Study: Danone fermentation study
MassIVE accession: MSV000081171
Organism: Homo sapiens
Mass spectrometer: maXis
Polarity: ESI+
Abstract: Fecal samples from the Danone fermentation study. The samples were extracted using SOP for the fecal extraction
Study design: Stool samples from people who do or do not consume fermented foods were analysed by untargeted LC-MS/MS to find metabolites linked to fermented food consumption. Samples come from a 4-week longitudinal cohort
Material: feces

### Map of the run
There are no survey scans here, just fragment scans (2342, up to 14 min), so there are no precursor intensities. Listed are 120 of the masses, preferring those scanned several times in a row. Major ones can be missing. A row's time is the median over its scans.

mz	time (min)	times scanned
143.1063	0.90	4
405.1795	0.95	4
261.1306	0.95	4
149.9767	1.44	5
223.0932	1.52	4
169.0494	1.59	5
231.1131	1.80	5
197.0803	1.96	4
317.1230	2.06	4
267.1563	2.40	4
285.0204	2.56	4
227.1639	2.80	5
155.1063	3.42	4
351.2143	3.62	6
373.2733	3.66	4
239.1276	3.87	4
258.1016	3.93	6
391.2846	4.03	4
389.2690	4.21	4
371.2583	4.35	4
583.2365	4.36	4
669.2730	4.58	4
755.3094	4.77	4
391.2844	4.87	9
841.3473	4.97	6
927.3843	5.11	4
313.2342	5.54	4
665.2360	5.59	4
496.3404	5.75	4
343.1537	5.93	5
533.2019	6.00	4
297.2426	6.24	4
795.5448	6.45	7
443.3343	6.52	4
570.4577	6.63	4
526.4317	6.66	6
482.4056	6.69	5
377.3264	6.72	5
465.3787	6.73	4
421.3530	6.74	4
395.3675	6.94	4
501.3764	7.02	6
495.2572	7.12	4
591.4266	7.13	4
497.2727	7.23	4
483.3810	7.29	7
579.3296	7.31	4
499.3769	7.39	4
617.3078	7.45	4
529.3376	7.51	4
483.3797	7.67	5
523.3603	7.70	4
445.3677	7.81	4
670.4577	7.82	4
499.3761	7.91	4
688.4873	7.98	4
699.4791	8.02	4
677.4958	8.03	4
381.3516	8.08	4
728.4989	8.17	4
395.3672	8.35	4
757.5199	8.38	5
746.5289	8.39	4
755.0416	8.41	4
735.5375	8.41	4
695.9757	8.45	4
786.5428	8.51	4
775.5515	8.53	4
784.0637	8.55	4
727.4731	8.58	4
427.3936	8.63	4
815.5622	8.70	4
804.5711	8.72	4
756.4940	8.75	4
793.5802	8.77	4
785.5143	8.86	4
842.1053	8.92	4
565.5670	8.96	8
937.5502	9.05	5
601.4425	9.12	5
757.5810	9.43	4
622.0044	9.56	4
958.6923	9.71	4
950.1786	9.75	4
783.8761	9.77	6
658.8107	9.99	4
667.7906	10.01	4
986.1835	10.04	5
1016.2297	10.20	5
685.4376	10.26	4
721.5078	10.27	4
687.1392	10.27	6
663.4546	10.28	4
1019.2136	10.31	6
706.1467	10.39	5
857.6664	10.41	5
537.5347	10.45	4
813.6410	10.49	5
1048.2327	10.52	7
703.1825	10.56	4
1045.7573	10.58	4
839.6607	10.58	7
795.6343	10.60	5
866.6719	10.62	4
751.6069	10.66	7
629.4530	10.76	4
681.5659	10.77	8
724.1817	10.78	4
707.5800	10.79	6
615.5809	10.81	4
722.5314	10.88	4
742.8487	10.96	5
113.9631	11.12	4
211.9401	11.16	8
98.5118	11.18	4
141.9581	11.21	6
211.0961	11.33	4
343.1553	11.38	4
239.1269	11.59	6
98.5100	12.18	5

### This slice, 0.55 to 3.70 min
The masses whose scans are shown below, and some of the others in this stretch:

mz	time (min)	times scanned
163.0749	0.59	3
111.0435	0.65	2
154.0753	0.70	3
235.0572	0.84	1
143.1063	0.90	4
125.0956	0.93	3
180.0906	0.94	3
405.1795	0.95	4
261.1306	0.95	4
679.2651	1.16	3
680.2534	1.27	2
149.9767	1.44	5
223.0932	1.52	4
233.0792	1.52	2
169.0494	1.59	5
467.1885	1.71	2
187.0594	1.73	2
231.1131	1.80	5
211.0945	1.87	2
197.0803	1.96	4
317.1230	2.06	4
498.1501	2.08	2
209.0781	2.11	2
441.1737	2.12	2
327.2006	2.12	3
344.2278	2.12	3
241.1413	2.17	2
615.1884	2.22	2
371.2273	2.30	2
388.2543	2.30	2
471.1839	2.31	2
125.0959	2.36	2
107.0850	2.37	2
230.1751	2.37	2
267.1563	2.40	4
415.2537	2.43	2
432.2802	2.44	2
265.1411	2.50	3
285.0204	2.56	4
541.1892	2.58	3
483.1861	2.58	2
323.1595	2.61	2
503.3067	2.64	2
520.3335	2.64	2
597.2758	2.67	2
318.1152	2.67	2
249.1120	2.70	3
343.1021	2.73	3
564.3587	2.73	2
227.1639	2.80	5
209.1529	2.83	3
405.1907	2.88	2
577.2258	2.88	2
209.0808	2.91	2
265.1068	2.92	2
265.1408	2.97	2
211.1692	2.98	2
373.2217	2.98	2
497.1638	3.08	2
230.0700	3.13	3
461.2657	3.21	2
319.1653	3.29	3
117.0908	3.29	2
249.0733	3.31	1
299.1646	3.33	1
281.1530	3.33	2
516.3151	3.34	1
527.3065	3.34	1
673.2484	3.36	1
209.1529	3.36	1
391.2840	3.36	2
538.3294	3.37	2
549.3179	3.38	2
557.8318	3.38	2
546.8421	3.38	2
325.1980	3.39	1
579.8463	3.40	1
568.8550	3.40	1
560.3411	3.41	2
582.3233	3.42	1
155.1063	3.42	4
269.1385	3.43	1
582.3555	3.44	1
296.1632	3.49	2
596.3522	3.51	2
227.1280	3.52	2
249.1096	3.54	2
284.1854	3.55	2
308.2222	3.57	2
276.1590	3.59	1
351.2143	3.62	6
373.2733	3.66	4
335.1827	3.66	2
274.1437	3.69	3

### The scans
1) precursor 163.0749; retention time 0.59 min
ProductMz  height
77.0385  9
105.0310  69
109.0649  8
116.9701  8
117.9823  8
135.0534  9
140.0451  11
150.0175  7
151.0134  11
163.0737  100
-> The ion is C10H11O2+. This scan alone may not settle the call.

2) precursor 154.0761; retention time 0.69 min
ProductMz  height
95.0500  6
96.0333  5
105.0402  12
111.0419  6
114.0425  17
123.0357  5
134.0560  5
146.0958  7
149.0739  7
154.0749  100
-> Formula: undetermined. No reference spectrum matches.

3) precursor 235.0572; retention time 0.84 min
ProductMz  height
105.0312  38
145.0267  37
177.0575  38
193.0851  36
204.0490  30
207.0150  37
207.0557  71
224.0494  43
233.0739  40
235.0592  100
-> Ion formula probably C10H12NaO5+. This ion alone may not settle the call.

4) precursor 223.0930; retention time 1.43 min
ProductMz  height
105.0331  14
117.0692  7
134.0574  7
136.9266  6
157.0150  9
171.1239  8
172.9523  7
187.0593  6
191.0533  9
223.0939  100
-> Ion formula probably C10H16NaO4+. This scan alone may not settle the call.

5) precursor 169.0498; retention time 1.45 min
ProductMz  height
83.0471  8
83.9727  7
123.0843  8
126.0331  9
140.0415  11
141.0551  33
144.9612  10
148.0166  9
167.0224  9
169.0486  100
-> The ion is C8H9O4+. This scan alone may not settle the call.

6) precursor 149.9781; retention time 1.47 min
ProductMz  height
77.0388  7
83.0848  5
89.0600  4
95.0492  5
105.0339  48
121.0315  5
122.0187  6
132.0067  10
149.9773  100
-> Formula: undetermined. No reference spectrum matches.

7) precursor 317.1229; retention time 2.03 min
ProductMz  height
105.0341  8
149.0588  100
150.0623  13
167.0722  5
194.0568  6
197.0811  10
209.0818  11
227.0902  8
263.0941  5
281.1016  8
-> The ion is C14H21O8+. Possibly formed in the source.
Peak formulas, by exact mass: 105.0341: C7H5O+; 149.0588: C9H9O2+; 197.0811: C10H13O4+; 227.0902: C11H15O5+ loss of C3H6O3; 281.1016: C14H17O6+ loss of 2 H2O

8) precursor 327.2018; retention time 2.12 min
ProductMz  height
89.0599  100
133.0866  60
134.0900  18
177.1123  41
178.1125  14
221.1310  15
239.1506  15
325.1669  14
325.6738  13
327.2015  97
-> heptaethylene glycol, OCCOCCOCCOCCOCCOCCOCCO; C14H30O8, [M+H]+. No standard was run.
Structure candidates for C14H30O8 [M+H]+, most likely first: heptaethylene glycol, OCCOCCOCCOCCOCCOCCOCCO, p=1.00; not listed, p=0.00
Peak formulas, by exact mass: 89.0599: C4H9O2+ from *CCOCCO; 133.0866: C6H13O3+ from *CCOCCOCCO; 177.1123: C8H17O4+ from *CCOCCOCCOCCO; 327.2015: precursor

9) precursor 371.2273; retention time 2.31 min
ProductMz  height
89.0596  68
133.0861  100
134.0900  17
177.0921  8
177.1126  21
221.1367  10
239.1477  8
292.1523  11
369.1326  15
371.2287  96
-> The ion is C16H35O9+.
Peak formulas, by exact mass: 89.0596: C4H9O2+; 133.0861: C6H13O3+; 177.1126: C8H17O4+; 239.1477: C10H23O6+; 371.2287: precursor

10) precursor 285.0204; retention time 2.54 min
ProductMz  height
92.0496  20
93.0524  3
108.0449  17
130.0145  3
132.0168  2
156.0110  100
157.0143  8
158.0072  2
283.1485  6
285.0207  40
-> Sulfachloropyridazine, Nc1ccc(S(=O)(=O)Nc2ccc(Cl)nn2)cc1; C10H9ClN4O2S, [M+H]+. No standard was run. Class: Benzene and substituted derivatives.
Structure candidates for C10H9ClN4O2S [M+H]+, most likely first: Sulfachloropyridazine, Nc1ccc(S(=O)(=O)Nc2ccc(Cl)nn2)cc1, p=0.90; Sulfaclozine, Nc1ccc(S(=O)(=O)Nc2cncc(Cl)n2)cc1, p=0.04; not listed, p=0.06
Peak formulas, by exact mass: 92.0496: C6H6N+ from *c1ccc(N)cc1; 108.0449: C6H6NO+; 156.0110: C6H6NO2S+ from *S(=O)(=O)c1ccc(N)cc1; 285.0207: precursor

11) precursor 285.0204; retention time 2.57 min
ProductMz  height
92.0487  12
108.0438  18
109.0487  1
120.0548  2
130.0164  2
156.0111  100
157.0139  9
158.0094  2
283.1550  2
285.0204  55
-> Sulfachloropyridazine, Nc1ccc(S(=O)(=O)Nc2ccc(Cl)nn2)cc1; C10H9ClN4O2S, [M+H]+. No standard was run.
Structure candidates for C10H9ClN4O2S [M+H]+, most likely first: Sulfachloropyridazine, Nc1ccc(S(=O)(=O)Nc2ccc(Cl)nn2)cc1, p=0.91; Sulfaclozine, Nc1ccc(S(=O)(=O)Nc2cncc(Cl)n2)cc1, p=0.04; not listed, p=0.05
Peak formulas, by exact mass: 92.0487: C6H6N+ from *c1ccc(N)cc1; 108.0438: C6H6NO+; 156.0111: C6H6NO2S+ from *S(=O)(=O)c1ccc(N)cc1; 285.0204: precursor

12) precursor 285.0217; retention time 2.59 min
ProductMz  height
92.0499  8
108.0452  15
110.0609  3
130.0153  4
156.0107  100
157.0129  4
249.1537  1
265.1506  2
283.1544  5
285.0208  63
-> Level 2: Sulfachloropyridazine | C10H9ClN4O2S | [M+H]+ | Nc1ccc(S(=O)(=O)Nc2ccc(Cl)nn2)cc1 The spectrum does not separate it from Sulfaclozine (Nc1ccc(S(=O)(=O)Nc2cncc(Cl)n2)cc1).
Peak formulas, by exact mass: 92.0499: C6H6N+; 108.0452: C6H6NO+; 110.0609: C6H8NO+; 156.0107: C6H6NO2S+; 285.0208: precursor

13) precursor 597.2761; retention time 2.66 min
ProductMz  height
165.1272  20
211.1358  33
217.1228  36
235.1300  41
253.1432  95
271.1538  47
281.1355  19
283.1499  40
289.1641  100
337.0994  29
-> Ion C26H45O15+, likely [M+H]+ of C26H44O15; structure open.
Peak formulas, by exact mass: 165.1272: C11H17O+; 217.1228: C14H17O2+; 253.1432: C14H21O4+; 271.1538: C14H23O5+; 289.1641: C14H25O6+

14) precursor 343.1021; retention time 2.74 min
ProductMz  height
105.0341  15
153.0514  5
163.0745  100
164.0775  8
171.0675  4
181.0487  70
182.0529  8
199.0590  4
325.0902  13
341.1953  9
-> The ion is C15H19O9+.
Peak formulas, by exact mass: 105.0341: C7H5O+; 163.0745: C10H11O2+; 181.0487: C9H9O4+; 199.0590: C9H11O5+; 325.0902: C15H17O8+ loss of H2O

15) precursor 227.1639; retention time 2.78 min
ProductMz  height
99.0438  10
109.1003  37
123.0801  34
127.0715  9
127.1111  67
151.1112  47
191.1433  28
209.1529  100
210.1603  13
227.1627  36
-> Ion C13H23O3+, likely [M+H]+ of C13H22O3; structure open.
Structure candidates for C13H22O3 [M+H]+, most likely first: 6,6-dimethyl-2,5,10-undecanetrione, CC(=O)CCCC(C)(C)C(=O)CCC(C)=O, p=0.19; not listed, p=0.81
Peak formulas, by exact mass: 99.0438: C5H7O2+; 109.1003: C8H13+; 123.0801: C8H11O+; 127.1111: C8H15O+; 151.1112: C10H15O+ loss of C3H8O2; 191.1433: C13H19O+ loss of 2 H2O; 209.1529: C13H21O2+ loss of H2O; 227.1627: precursor

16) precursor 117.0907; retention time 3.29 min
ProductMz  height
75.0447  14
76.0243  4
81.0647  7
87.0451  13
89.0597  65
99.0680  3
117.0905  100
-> Ion C6H13O2+, likely [M+H]+ of C6H12O2; structure open.
Structure candidates for C6H12O2 [M+H]+, most likely first: hexanoate, CCCCCC(=O)O, p=0.37; 4-Methylvaleric acid, CC(C)CCC(=O)O, p=0.07; 2-Methylvaleric Acid, CCCC(C)C(=O)O, p=0.04; 2,2-dimethylbutyric acid, CCC(C)(C)C(=O)O, p=0.03; 2-ethylbutyric acid, CCC(CC)C(=O)O, p=0.03; not listed, p=0.46
Peak formulas, by exact mass: 75.0447: C3H7O2+ loss of C3H6; 89.0597: C4H9O2+ loss of C2H4; 117.0905: precursor

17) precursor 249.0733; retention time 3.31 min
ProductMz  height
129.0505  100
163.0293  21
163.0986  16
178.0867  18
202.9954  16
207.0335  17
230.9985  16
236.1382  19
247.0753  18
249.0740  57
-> Ion formula probably C11H14NaO5+. This ion alone may not settle the call.

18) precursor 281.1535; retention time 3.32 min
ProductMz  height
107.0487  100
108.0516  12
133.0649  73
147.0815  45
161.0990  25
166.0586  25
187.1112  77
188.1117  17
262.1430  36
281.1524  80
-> The ion is C19H21O2+.
Peak formulas, by exact mass: 107.0487: C7H7O+; 133.0649: C9H9O+; 187.1112: C13H15O+ loss of C6H6O; 281.1524: precursor

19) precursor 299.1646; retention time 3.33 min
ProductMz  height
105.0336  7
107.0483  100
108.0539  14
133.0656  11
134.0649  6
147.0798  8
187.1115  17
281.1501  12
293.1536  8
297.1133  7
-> Ion C19H23O3+, likely [M+H]+ of C19H22O3; structure open.
Peak formulas, by exact mass: 105.0336: C7H5O+; 107.0483: C7H7O+; 133.0656: C9H9O+; 147.0798: C10H11O+; 187.1115: C13H15O+

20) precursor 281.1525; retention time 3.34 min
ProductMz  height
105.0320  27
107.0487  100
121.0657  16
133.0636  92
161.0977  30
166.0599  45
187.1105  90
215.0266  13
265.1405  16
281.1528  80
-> Comes out with scan 19, and together they fit one molecule, C19H22O3, as [M+H]+ there and [M+H-H2O]+ here. The ion is then C19H21O2+.

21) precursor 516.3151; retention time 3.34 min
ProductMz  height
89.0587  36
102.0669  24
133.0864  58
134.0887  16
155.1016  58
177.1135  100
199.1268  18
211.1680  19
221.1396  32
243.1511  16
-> Ion formula probably C26H46NO9+. This scan alone may not settle the call.

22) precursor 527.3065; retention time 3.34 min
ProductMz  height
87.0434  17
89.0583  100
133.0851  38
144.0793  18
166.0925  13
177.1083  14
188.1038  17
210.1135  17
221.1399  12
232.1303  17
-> Ion formula probably C24H47O12+. This scan alone may not settle the call.

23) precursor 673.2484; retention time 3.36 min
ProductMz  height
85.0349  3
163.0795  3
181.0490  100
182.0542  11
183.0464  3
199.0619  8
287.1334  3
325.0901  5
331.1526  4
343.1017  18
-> Ion formula probably C34H41O14+. Class: Tannins.
Peak formulas, by exact mass: 181.0490: C9H9O4+; 325.0901: C15H17O8+; 343.1017: C15H19O9+

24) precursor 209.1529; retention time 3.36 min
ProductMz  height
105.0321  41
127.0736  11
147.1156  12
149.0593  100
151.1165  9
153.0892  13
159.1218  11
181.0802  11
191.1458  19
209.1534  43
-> The ion is C13H21O2+. This scan alone may not settle the call. Some main peaks are unassigned, so the spectrum may be mixed.

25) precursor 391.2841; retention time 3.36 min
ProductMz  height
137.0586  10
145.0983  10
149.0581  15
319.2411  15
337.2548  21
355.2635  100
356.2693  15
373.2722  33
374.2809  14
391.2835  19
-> The ion is C24H39O4+.
Structure candidates, most likely first: 3a,7k-chenodeoxy-cholic-acid, CC(CCC(=O)O)C1CCC2C3C(=O)CC4CC(O)CCC4(C)C3CCC12C as [M+H]+, p=0.05; 3beta-Hydroxy-11-oxo-5beta-cholan-24-oic Acid, CC(CCC(=O)O)C1CCC2C3CCC4CC(O)CCC4(C)C3C(=O)CC12C as [M+H]+, p=0.04; 12alpha-hydroxy-3-oxo-5beta-cholan-24-oate, CC(CCC(=O)O)C1CCC2C3CCC4CC(=O)CCC4(C)C3CC(O)C12C as [M+H]+, p=0.04; Muricholic acid, CC(CCC(=O)O)C1CCC2C3C(O)C(O)C4CC(O)CCC4(C)C3CCC12C as [M+H-H2O]+, p=0.03; not listed, p=0.84
Peak formulas, by exact mass: 137.0586: C8H9O2+; 319.2411: C24H31+; 355.2635: C24H35O2+ loss of 2 H2O; 373.2722: C24H37O3+ loss of H2O; 374.2809: C24H38O3+•; 391.2835: precursor

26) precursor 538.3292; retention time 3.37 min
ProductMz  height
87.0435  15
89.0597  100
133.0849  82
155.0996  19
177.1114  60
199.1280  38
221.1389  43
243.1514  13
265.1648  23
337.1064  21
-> By mass alone: 89.0597 C4H9O2+, 87.0435 C4H7O2+. Often a marker: 89.0597 (polyethylene glycol unit); isomers are possible. Formula: undetermined. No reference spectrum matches.

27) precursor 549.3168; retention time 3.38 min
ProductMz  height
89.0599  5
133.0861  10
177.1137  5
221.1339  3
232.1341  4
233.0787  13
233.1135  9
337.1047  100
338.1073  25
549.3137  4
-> By mass alone: 133.0861 C6H13O3+, 89.0599 C4H9O2+. Formula: undetermined. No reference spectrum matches.

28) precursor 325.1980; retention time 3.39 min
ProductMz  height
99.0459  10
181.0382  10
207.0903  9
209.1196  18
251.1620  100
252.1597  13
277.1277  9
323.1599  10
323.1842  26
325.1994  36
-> Formula: undetermined. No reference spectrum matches.

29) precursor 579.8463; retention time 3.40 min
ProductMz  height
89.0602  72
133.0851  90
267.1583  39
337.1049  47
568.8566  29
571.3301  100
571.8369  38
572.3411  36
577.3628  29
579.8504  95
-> By mass alone: 89.0602 C4H9O2+. Often a marker: 89.0602 (polyethylene glycol unit); isomers are possible. Formula: undetermined. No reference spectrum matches.

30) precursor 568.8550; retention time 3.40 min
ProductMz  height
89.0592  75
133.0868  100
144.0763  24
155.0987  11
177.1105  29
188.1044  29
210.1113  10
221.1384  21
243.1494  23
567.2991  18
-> By mass alone: 144.0763 C5H10N3O2+, 89.0592 C4H9O2+. Often a marker: 89.0592 (polyethylene glycol unit); isomers are possible. Formula: undetermined. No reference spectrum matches.

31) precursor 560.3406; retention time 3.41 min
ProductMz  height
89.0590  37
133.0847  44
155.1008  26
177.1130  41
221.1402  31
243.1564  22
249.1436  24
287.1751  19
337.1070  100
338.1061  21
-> Ion formula probably C28H50NO10+. This scan alone may not settle the call.

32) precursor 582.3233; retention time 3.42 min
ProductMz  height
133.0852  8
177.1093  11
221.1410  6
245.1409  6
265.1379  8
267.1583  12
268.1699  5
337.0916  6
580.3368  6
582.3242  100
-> Ion formula probably C28H49NNaO10+. This ion alone may not settle the call.

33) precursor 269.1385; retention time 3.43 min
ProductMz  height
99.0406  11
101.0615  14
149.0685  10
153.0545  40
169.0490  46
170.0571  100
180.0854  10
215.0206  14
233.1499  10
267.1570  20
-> Ion formula probably C14H21O5+.
Peak formulas, by exact mass: 153.0545: C8H9O3+; 169.0490: C8H9O4+; 170.0571: C8H10O4+•

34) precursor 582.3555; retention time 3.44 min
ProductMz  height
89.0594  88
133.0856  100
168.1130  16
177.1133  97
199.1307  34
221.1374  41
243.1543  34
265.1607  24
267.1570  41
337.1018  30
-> By mass alone: 168.1130 C8H14N3O+, 133.0856 C6H13O3+, 89.0594 C4H9O2+. Often a marker: 133.0856 (polyethylene glycol unit), 89.0594 (polyethylene glycol unit); isomers are possible. Formula: undetermined. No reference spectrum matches.

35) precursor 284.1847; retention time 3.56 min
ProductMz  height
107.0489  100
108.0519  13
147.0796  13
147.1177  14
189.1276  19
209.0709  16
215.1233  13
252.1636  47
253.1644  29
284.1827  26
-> Ion formula probably C15H26NO4+. This scan alone may not settle the call.

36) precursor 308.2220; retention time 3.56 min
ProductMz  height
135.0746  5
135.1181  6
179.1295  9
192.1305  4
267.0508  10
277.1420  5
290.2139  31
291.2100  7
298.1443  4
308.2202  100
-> Ion C18H30NO3+, likely [M+H]+ of C18H29NO3; structure open.

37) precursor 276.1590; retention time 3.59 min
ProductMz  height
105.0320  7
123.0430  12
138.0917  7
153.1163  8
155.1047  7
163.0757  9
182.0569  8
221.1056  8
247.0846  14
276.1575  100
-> Ion formula probably C16H22NO3+. This scan alone may not settle the call.

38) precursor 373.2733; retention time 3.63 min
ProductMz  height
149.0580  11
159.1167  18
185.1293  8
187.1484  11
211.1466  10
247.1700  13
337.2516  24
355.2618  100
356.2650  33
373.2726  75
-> The ion is C24H37O3+.
Peak formulas, by exact mass: 159.1167: C12H15+; 187.1484: C14H19+; 337.2516: C24H33O+ loss of 2 H2O; 355.2618: C24H35O2+ loss of H2O; 373.2726: precursor

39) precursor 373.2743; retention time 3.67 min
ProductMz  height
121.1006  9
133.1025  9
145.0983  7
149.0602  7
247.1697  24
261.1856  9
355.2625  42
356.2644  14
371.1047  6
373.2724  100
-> The ion is C24H37O3+.
Peak formulas, by exact mass: 121.1006: C9H13+; 149.0602: C9H9O2+; 247.1697: C16H23O2+; 261.1856: C17H25O2+; 355.2625: C24H35O2+ loss of H2O; 373.2724: precursor

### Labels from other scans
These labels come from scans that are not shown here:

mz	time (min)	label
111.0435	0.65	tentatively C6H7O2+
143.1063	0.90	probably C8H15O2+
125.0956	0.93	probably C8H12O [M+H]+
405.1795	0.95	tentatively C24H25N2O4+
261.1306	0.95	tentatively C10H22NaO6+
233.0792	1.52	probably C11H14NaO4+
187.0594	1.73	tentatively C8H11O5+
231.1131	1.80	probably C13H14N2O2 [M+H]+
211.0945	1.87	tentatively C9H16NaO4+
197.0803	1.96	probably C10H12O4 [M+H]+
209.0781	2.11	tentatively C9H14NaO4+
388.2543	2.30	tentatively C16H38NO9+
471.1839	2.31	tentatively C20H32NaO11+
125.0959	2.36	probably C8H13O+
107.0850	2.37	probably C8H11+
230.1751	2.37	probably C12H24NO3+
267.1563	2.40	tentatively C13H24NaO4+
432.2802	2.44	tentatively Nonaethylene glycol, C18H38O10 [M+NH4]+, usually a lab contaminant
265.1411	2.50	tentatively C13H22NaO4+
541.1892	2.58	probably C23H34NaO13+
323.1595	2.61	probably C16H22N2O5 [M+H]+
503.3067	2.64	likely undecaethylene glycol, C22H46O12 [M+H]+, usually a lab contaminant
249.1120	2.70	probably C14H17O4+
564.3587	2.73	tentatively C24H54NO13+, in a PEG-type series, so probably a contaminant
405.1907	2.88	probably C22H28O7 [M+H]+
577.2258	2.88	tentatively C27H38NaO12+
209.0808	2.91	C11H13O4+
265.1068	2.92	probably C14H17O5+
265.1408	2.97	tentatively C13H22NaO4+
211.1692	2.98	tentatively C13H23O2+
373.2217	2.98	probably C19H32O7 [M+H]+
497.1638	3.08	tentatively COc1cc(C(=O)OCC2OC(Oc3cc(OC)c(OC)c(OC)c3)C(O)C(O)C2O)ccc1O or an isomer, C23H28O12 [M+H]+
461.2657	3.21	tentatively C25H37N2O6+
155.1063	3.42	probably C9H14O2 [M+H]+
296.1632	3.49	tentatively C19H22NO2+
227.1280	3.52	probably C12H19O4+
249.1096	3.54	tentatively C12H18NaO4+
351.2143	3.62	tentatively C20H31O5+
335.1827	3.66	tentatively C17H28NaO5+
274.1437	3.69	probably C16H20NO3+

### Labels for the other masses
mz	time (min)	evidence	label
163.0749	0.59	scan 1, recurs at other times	probably C10H11O2+ (perhaps background, or a peak's tail)
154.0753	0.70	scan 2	unknown
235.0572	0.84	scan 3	tentatively C10H12NaO5+
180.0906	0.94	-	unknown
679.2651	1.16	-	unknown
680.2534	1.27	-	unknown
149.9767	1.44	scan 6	unknown
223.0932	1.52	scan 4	tentatively C10H16NaO4+
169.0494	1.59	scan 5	probably C8H9O4+
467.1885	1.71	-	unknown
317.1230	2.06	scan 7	probably C14H21O8+
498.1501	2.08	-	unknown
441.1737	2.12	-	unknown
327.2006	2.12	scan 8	heptaethylene glycol, C14H30O8 [M+H]+, usually a lab contaminant
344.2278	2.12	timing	probably [M+NH4]+ of the molecule that gives 327.2006 (heptaethylene glycol), usually a lab contaminant
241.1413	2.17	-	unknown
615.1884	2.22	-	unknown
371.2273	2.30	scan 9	C16H35O9+, in a PEG-type series, so probably a contaminant
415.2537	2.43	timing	probably [M+H]+ of the molecule that gives 432.2802 (tentatively Nonaethylene glycol), usually a lab contaminant
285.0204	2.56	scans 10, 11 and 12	Sulfachloropyridazine, C10H9ClN4O2S [M+H]+, often an added standard
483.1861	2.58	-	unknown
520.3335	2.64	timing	probably [M+NH4]+ of the molecule that gives 503.3067 (likely undecaethylene glycol), usually a lab contaminant
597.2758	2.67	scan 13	probably C26H44O15 [M+H]+
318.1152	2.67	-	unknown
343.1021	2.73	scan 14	C15H19O9+
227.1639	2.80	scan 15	probably C13H22O3 [M+H]+
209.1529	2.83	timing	probably [M+H-H2O]+ of the molecule that gives 227.1639 (C13H22O3)
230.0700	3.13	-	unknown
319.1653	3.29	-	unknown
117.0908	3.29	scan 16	probably C6H12O2 [M+H]+
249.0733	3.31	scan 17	tentatively C11H14NaO5+
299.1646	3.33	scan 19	probably C19H22O3 [M+H]+
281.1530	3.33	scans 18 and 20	C19H21O2+
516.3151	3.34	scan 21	tentatively C26H46NO9+, in a PEG-type series, so probably a contaminant
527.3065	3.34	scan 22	tentatively C24H47O12+, in a PEG-type series, so probably a contaminant
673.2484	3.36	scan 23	tentatively C34H41O14+
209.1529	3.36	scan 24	probably C13H21O2+ (the spectrum may be mixed)
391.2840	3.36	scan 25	C24H39O4+
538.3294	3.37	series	probably a PEG-type polymer or detergent, one of a series 44.026 Da apart in neutral mass
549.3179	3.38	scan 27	unknown
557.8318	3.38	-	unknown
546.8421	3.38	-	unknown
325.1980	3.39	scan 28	unknown
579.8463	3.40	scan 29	unknown
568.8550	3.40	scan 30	unknown
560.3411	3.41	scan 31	tentatively C28H50NO10+, in a PEG-type series, so probably a contaminant
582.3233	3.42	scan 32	tentatively C28H49NNaO10+
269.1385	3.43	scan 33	tentatively C14H21O5+
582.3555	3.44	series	probably a PEG-type polymer or detergent, one of a series 44.026 Da apart in neutral mass
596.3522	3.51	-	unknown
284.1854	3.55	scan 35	tentatively C15H26NO4+
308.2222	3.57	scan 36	probably C18H29NO3 [M+H]+
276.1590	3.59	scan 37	tentatively C16H22NO3+
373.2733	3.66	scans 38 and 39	C24H37O3+

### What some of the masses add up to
- At 2.12 min, 2 masses probably come from one molecule, heptaethylene glycol (C14H30O8), usually a lab contaminant: 327.2006 [M+H]+ and 344.2278 [M+NH4]+.
- At 2.44 min, 2 masses probably come from one molecule, tentatively Nonaethylene glycol (C18H38O10), usually a lab contaminant: 432.2802 [M+NH4]+ and 415.2537 [M+H]+.
- At 2.64 min, 2 masses probably come from one molecule, likely undecaethylene glycol (C22H46O12), usually a lab contaminant: 503.3067 [M+H]+ and 520.3335 [M+NH4]+.
- At 2.80 min, 2 masses probably come from one molecule, C13H22O3: 227.1639 [M+H]+ and 209.1529 [M+H-H2O]+.